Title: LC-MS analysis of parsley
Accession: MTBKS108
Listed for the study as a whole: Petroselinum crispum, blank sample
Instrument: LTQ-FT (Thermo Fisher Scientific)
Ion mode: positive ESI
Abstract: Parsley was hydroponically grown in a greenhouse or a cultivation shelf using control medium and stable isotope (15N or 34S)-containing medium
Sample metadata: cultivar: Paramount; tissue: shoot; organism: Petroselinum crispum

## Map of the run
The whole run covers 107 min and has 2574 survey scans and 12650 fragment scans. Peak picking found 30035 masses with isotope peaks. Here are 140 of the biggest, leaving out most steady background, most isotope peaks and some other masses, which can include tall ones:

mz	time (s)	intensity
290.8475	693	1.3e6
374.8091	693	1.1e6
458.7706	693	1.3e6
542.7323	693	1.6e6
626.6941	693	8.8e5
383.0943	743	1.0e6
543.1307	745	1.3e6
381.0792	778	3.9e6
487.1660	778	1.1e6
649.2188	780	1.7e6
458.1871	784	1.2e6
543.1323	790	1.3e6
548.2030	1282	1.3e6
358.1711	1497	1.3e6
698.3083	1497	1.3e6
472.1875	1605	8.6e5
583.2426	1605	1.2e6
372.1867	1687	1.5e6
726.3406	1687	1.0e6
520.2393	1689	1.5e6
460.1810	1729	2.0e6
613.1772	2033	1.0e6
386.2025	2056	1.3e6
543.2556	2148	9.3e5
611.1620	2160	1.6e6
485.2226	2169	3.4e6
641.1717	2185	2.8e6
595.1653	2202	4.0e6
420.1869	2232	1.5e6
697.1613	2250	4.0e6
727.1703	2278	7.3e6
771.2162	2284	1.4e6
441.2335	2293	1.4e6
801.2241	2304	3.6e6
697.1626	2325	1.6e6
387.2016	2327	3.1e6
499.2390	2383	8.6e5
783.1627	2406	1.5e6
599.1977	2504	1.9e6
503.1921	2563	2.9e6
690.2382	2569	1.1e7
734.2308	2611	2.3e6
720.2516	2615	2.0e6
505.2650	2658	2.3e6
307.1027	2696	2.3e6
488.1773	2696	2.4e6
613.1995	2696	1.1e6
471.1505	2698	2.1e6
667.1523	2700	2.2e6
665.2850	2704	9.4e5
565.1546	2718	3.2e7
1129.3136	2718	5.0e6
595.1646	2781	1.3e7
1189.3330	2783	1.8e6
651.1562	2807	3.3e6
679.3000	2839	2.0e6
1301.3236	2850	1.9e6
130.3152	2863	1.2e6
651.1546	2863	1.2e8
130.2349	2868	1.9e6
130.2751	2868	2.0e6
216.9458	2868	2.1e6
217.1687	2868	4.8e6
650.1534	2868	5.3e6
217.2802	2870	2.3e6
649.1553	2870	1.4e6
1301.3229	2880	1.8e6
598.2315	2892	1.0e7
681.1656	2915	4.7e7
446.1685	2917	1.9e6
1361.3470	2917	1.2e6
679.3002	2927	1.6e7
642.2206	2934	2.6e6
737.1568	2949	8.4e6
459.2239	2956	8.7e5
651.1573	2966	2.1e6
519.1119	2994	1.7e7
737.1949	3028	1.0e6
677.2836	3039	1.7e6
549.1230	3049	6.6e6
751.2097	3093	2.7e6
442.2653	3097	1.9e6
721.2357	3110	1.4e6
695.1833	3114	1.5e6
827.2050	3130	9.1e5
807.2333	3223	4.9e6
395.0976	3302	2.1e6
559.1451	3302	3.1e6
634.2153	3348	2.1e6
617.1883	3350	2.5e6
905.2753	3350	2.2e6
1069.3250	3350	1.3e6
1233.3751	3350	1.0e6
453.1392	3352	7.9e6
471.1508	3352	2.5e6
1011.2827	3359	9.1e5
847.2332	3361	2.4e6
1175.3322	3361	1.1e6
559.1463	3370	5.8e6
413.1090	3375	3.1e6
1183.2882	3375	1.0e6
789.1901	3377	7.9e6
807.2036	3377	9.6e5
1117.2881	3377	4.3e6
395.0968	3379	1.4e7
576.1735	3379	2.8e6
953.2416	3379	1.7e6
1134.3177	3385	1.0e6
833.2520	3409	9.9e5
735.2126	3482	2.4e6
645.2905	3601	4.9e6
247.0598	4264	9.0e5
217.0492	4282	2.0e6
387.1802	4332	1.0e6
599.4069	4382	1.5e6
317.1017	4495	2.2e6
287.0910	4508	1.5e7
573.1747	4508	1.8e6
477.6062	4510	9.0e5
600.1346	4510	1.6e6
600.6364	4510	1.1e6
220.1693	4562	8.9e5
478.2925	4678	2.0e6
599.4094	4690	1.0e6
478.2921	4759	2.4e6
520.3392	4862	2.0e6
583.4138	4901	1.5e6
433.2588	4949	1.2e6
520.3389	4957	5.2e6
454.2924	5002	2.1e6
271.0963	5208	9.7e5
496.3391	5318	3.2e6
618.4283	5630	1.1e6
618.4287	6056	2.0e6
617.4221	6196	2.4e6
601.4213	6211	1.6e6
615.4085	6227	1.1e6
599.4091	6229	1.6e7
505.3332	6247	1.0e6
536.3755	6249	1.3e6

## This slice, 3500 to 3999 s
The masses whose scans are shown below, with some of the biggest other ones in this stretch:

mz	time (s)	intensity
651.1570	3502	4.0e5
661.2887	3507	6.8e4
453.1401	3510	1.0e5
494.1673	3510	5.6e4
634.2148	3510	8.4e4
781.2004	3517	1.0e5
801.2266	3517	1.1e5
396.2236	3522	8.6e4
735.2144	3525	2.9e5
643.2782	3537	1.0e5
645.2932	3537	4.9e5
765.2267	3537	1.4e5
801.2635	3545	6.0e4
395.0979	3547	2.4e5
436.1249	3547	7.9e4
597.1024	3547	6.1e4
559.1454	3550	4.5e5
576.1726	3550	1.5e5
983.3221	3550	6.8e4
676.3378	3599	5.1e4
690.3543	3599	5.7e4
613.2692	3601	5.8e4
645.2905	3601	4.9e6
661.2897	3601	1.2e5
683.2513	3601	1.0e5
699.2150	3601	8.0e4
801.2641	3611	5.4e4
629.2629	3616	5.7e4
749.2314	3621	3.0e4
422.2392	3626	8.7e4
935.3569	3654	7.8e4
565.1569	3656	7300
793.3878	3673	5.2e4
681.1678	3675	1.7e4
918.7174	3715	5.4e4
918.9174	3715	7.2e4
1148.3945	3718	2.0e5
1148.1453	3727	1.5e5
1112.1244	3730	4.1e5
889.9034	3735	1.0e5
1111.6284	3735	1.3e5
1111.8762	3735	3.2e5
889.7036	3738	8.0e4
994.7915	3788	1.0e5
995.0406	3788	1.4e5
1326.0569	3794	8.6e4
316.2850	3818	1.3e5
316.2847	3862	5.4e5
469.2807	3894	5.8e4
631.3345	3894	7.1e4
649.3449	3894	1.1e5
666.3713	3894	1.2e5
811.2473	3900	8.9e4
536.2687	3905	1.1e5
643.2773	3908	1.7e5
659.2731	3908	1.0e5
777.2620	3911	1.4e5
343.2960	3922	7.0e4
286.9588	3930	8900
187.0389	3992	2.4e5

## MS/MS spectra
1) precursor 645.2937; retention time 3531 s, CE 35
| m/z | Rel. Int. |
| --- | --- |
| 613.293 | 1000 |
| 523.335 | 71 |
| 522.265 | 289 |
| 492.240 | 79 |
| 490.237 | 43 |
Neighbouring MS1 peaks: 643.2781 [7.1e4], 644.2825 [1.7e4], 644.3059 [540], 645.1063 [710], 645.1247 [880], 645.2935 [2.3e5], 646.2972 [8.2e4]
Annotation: Ranked ion formulas (unconfirmed): C35H44F3N2O4S+, score 0.32.

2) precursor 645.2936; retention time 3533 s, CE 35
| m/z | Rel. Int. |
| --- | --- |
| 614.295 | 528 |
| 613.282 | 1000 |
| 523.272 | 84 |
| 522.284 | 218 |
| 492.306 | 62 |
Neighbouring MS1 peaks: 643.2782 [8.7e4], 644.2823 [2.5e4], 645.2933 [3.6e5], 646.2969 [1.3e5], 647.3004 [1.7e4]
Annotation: Unknown.

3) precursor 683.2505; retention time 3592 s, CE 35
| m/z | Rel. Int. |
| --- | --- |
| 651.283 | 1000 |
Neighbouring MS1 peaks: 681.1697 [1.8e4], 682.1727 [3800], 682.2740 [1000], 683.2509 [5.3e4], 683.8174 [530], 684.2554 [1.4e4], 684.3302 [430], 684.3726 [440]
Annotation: No confident match or formula.

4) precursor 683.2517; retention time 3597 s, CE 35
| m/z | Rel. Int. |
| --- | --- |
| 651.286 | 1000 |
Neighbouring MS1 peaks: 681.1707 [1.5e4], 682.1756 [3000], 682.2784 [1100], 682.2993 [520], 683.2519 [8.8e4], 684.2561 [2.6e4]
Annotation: Ranked ion formulas (unconfirmed): C40H38F3N2O3S+, score 0.24.

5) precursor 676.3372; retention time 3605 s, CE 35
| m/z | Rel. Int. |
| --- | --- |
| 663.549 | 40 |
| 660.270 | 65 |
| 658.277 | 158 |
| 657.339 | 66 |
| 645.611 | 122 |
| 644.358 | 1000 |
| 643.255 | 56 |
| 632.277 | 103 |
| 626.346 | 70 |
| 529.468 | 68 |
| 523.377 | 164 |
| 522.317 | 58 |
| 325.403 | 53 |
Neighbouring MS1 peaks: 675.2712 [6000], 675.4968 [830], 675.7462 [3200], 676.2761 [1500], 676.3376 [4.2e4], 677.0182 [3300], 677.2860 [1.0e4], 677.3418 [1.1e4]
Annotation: Ranked ion formulas (unconfirmed): C32H56NO10P2+, score 0.18.

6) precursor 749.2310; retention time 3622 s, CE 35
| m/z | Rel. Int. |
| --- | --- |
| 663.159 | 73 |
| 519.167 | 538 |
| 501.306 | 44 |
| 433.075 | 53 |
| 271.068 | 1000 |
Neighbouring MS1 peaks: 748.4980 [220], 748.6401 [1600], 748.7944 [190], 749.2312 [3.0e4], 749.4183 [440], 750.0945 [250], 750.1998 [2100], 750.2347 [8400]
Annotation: Ranked ion formulas (unconfirmed): C37H41N4O9S2+, score 0.10.

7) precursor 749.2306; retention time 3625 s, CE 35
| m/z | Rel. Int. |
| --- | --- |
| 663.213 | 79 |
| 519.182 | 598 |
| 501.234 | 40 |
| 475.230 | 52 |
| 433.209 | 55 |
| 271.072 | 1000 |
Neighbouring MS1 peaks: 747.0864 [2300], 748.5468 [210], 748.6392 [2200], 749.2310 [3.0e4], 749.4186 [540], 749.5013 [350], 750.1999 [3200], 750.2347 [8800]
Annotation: Ranked ion formulas (unconfirmed): C39H38N2NaO12+, score 0.29.

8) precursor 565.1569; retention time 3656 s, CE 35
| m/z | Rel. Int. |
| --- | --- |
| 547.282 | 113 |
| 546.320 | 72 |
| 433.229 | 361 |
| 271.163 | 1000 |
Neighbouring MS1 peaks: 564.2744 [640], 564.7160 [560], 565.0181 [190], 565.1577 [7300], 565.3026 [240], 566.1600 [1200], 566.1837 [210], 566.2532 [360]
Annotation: Best ion formula, uncertain: C26H29O14+. A better scan would help confirm this. Much of the strong signal is not assigned to this ion.

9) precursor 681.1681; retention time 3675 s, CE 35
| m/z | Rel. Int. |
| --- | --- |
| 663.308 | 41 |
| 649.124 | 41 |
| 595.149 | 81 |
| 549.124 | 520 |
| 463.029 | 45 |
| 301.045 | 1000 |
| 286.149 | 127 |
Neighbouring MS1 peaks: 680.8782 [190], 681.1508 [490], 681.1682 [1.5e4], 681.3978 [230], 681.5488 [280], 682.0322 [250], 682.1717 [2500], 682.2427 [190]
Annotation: Best ion formula, uncertain: C30H33O18+. A better scan would help confirm this. Much of the strong signal is not assigned to this ion.

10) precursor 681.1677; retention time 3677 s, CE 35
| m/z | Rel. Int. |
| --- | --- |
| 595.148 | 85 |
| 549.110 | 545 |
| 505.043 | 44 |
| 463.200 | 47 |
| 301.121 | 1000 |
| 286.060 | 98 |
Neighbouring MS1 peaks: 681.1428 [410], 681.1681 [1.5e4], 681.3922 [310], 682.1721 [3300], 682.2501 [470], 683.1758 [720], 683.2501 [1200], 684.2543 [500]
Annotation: Best ion formula, uncertain: C30H33O18+. A better scan would help confirm this. (p = 0.73).
Candidates for C30H32O18 [M+H]+, with the chance of each:
- Chrysoeriol 7-O-(6''-malonyl-apiosyl-glucoside), COc1cc(-c2cc(=O)c3c(O)cc(OC4OC(COC(=O)CC(=O)O)C(O)C(O)C4OC4OCC(O)(CO)C4O)cc3o2)ccc1O: 0.10
- something else: 0.90
Fragment ions:
- 301.121 = C21H17O2+
- 549.110 = C21H25O17+

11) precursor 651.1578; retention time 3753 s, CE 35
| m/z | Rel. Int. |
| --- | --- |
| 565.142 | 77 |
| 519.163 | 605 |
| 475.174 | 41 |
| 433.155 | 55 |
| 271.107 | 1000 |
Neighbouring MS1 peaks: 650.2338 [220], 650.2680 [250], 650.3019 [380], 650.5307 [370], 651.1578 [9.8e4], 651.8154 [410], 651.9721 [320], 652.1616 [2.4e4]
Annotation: The ion is C29H31O17+. A better scan would help confirm this. Much of the strong signal is not assigned to this ion.

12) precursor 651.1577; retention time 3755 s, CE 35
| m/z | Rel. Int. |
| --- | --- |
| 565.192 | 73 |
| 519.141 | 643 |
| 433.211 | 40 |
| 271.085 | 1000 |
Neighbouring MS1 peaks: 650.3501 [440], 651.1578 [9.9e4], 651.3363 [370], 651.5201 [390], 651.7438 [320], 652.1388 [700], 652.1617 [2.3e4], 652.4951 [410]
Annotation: The ion is C29H31O17+. A better scan would help confirm this. Much of the strong signal is not assigned to this ion.

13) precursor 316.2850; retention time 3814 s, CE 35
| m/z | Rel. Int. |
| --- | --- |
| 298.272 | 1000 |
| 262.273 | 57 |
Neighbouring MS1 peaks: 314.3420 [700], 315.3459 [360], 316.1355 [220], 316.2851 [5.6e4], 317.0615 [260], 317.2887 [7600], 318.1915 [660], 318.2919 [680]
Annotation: Best ion formula, uncertain: C18H38NO3+. A better scan would help confirm this.

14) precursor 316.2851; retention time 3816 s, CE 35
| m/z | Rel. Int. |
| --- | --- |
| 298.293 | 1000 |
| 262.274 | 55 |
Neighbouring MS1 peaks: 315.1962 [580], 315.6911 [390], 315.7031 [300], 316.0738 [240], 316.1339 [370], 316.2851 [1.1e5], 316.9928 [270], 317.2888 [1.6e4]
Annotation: Best ion formula, uncertain: C18H38NO3+. Much of the strong signal is not assigned to this ion.

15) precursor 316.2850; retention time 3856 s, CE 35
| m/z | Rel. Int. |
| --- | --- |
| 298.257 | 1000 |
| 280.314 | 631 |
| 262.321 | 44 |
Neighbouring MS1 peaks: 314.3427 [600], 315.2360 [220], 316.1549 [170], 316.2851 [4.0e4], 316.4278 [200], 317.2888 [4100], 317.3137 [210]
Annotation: Best ion formula, uncertain: C18H38NO3+. A better scan would help confirm this. Much of the strong signal is not assigned to this ion.

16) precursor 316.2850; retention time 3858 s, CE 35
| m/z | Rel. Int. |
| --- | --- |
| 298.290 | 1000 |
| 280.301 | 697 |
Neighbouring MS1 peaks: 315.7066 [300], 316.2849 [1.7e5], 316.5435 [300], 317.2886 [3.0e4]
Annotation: Best ion formula, uncertain: C18H38NO3+. A better scan would help confirm this. Much of the strong signal is not assigned to this ion.

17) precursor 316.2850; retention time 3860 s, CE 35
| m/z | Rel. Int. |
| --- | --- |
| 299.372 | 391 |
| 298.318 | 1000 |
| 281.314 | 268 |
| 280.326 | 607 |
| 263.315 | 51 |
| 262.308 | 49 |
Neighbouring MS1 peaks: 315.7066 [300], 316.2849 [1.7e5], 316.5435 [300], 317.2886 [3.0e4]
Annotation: Best ion formula, uncertain: C18H38NO3+. A better scan would help confirm this. Much of the strong signal is not assigned to this ion.

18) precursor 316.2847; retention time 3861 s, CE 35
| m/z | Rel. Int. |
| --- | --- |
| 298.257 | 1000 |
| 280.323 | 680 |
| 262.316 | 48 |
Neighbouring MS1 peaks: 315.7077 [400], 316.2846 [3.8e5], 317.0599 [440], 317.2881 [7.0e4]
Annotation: Best ion formula, uncertain: C18H38NO3+. Much of the strong signal is not assigned to this ion.

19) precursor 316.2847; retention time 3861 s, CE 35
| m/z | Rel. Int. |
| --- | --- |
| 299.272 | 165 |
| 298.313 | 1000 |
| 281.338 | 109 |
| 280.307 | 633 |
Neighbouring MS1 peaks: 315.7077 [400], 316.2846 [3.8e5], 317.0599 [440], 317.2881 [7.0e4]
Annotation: Best ion formula, uncertain: C18H38NO3+. Much of the strong signal is not assigned to this ion.

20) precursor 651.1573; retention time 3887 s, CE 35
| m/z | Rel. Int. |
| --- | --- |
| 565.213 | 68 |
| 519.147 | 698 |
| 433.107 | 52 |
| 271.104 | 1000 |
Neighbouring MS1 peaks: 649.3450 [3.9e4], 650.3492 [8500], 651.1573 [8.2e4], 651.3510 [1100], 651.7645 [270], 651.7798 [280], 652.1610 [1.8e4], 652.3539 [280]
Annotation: Ranked ion formulas (unconfirmed): C24H38NaO15P2+, score 0.60; C26H37O15P2+, score 0.11. If right, neutral C24H38O15P2, [M+Na]+.

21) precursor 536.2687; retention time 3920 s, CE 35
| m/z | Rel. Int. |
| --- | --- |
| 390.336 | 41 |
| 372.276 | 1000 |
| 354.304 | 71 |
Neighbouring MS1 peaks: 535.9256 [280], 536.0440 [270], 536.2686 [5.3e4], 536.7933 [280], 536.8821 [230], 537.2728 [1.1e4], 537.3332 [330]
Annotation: Ranked ion formulas (unconfirmed): C28H44NO5P2+, score 0.09.

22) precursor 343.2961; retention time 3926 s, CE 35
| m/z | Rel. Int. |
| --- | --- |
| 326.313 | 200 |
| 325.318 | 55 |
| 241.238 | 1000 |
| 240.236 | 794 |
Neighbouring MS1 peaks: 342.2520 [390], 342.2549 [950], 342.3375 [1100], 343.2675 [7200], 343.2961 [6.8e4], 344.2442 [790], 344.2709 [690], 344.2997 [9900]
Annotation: Best ion formula, uncertain: C19H39N2O3+.

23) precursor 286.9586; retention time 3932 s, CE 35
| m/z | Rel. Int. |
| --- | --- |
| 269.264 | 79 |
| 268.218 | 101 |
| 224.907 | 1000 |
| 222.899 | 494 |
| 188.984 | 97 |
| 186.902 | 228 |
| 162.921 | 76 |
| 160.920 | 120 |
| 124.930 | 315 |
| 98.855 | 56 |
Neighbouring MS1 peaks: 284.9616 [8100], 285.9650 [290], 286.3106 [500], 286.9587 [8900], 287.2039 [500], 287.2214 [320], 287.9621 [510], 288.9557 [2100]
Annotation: Reads as inorganic or metal-containing ion. (p = 0.65)

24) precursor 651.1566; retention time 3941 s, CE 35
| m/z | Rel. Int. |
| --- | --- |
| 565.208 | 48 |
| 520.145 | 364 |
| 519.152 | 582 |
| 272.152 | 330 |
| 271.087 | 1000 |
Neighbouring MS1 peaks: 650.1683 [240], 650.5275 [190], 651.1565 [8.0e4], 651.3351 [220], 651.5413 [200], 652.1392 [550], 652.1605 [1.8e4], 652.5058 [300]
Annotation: Ranked ion formulas (unconfirmed): C21H37N2O17P2+, score 0.28.

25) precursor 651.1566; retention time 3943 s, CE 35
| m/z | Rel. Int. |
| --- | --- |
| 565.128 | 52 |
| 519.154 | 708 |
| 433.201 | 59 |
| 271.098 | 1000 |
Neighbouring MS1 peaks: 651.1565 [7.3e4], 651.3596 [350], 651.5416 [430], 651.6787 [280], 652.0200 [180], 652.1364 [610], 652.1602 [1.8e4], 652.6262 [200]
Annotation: Ranked ion formulas (unconfirmed): C21H37N2O17P2+, score 0.29.

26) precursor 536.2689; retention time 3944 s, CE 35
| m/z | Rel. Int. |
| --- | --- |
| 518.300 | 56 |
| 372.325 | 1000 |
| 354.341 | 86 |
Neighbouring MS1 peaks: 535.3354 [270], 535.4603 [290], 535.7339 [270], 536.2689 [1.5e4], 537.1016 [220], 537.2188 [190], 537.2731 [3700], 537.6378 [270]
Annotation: Ranked ion formulas (unconfirmed): C28H44NO5P2+, score 0.18.

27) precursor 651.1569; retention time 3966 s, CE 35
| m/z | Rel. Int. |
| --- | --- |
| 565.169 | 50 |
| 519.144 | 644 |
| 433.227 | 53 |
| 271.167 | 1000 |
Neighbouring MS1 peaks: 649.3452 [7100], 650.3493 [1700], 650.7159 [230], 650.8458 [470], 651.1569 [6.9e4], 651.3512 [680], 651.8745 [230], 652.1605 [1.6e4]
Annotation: Ranked ion formulas (unconfirmed): C21H37N2O17P2+, score 0.22.

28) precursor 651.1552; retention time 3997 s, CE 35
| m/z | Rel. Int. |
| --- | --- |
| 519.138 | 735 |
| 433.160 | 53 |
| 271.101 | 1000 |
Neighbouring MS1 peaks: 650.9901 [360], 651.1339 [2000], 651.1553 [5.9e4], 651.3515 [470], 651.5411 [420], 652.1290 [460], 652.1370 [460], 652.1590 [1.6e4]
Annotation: Ranked ion formulas (unconfirmed): C21H37N2O17P2+, score 0.25.

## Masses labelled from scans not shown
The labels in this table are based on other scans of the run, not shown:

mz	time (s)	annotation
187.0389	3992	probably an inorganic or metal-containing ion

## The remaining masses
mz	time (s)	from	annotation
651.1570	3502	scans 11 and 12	probably C29H31O17+ (the spectrum may be mixed)
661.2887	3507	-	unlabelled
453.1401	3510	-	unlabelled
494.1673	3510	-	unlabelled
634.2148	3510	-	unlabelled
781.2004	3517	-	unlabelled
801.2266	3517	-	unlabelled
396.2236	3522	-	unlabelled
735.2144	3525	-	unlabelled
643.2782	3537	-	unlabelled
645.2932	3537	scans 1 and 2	unlabelled
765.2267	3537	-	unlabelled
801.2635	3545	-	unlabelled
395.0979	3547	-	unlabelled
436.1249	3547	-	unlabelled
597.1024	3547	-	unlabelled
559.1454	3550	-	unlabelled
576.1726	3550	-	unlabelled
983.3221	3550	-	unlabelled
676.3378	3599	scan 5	unlabelled
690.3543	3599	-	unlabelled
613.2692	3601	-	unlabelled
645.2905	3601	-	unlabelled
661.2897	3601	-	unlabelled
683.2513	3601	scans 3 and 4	unlabelled
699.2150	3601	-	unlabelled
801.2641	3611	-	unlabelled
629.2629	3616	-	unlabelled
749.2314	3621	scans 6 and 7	unlabelled
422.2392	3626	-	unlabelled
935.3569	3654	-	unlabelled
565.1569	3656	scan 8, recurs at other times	tentatively C26H29O14+ (the spectrum may be mixed) (perhaps background, or a peak's tail)
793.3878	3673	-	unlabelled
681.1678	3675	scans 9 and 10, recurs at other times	tentatively C30H33O18+ (the spectrum may be mixed) (perhaps background, or a peak's tail)
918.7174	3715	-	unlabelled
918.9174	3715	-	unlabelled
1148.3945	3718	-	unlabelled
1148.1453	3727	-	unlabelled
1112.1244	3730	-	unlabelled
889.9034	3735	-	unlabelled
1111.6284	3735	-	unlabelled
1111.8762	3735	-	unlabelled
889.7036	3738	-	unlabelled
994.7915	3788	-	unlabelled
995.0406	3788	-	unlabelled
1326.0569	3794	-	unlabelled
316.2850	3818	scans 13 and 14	tentatively C18H38NO3+
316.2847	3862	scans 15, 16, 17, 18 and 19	tentatively C18H38NO3+ (the spectrum may be mixed)
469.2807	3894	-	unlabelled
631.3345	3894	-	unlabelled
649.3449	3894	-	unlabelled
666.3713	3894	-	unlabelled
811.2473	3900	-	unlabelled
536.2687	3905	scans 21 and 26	unlabelled
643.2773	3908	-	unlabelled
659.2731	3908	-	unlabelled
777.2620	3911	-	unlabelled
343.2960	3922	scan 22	tentatively C19H39N2O3+
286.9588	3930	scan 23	probably an inorganic or metal-containing ion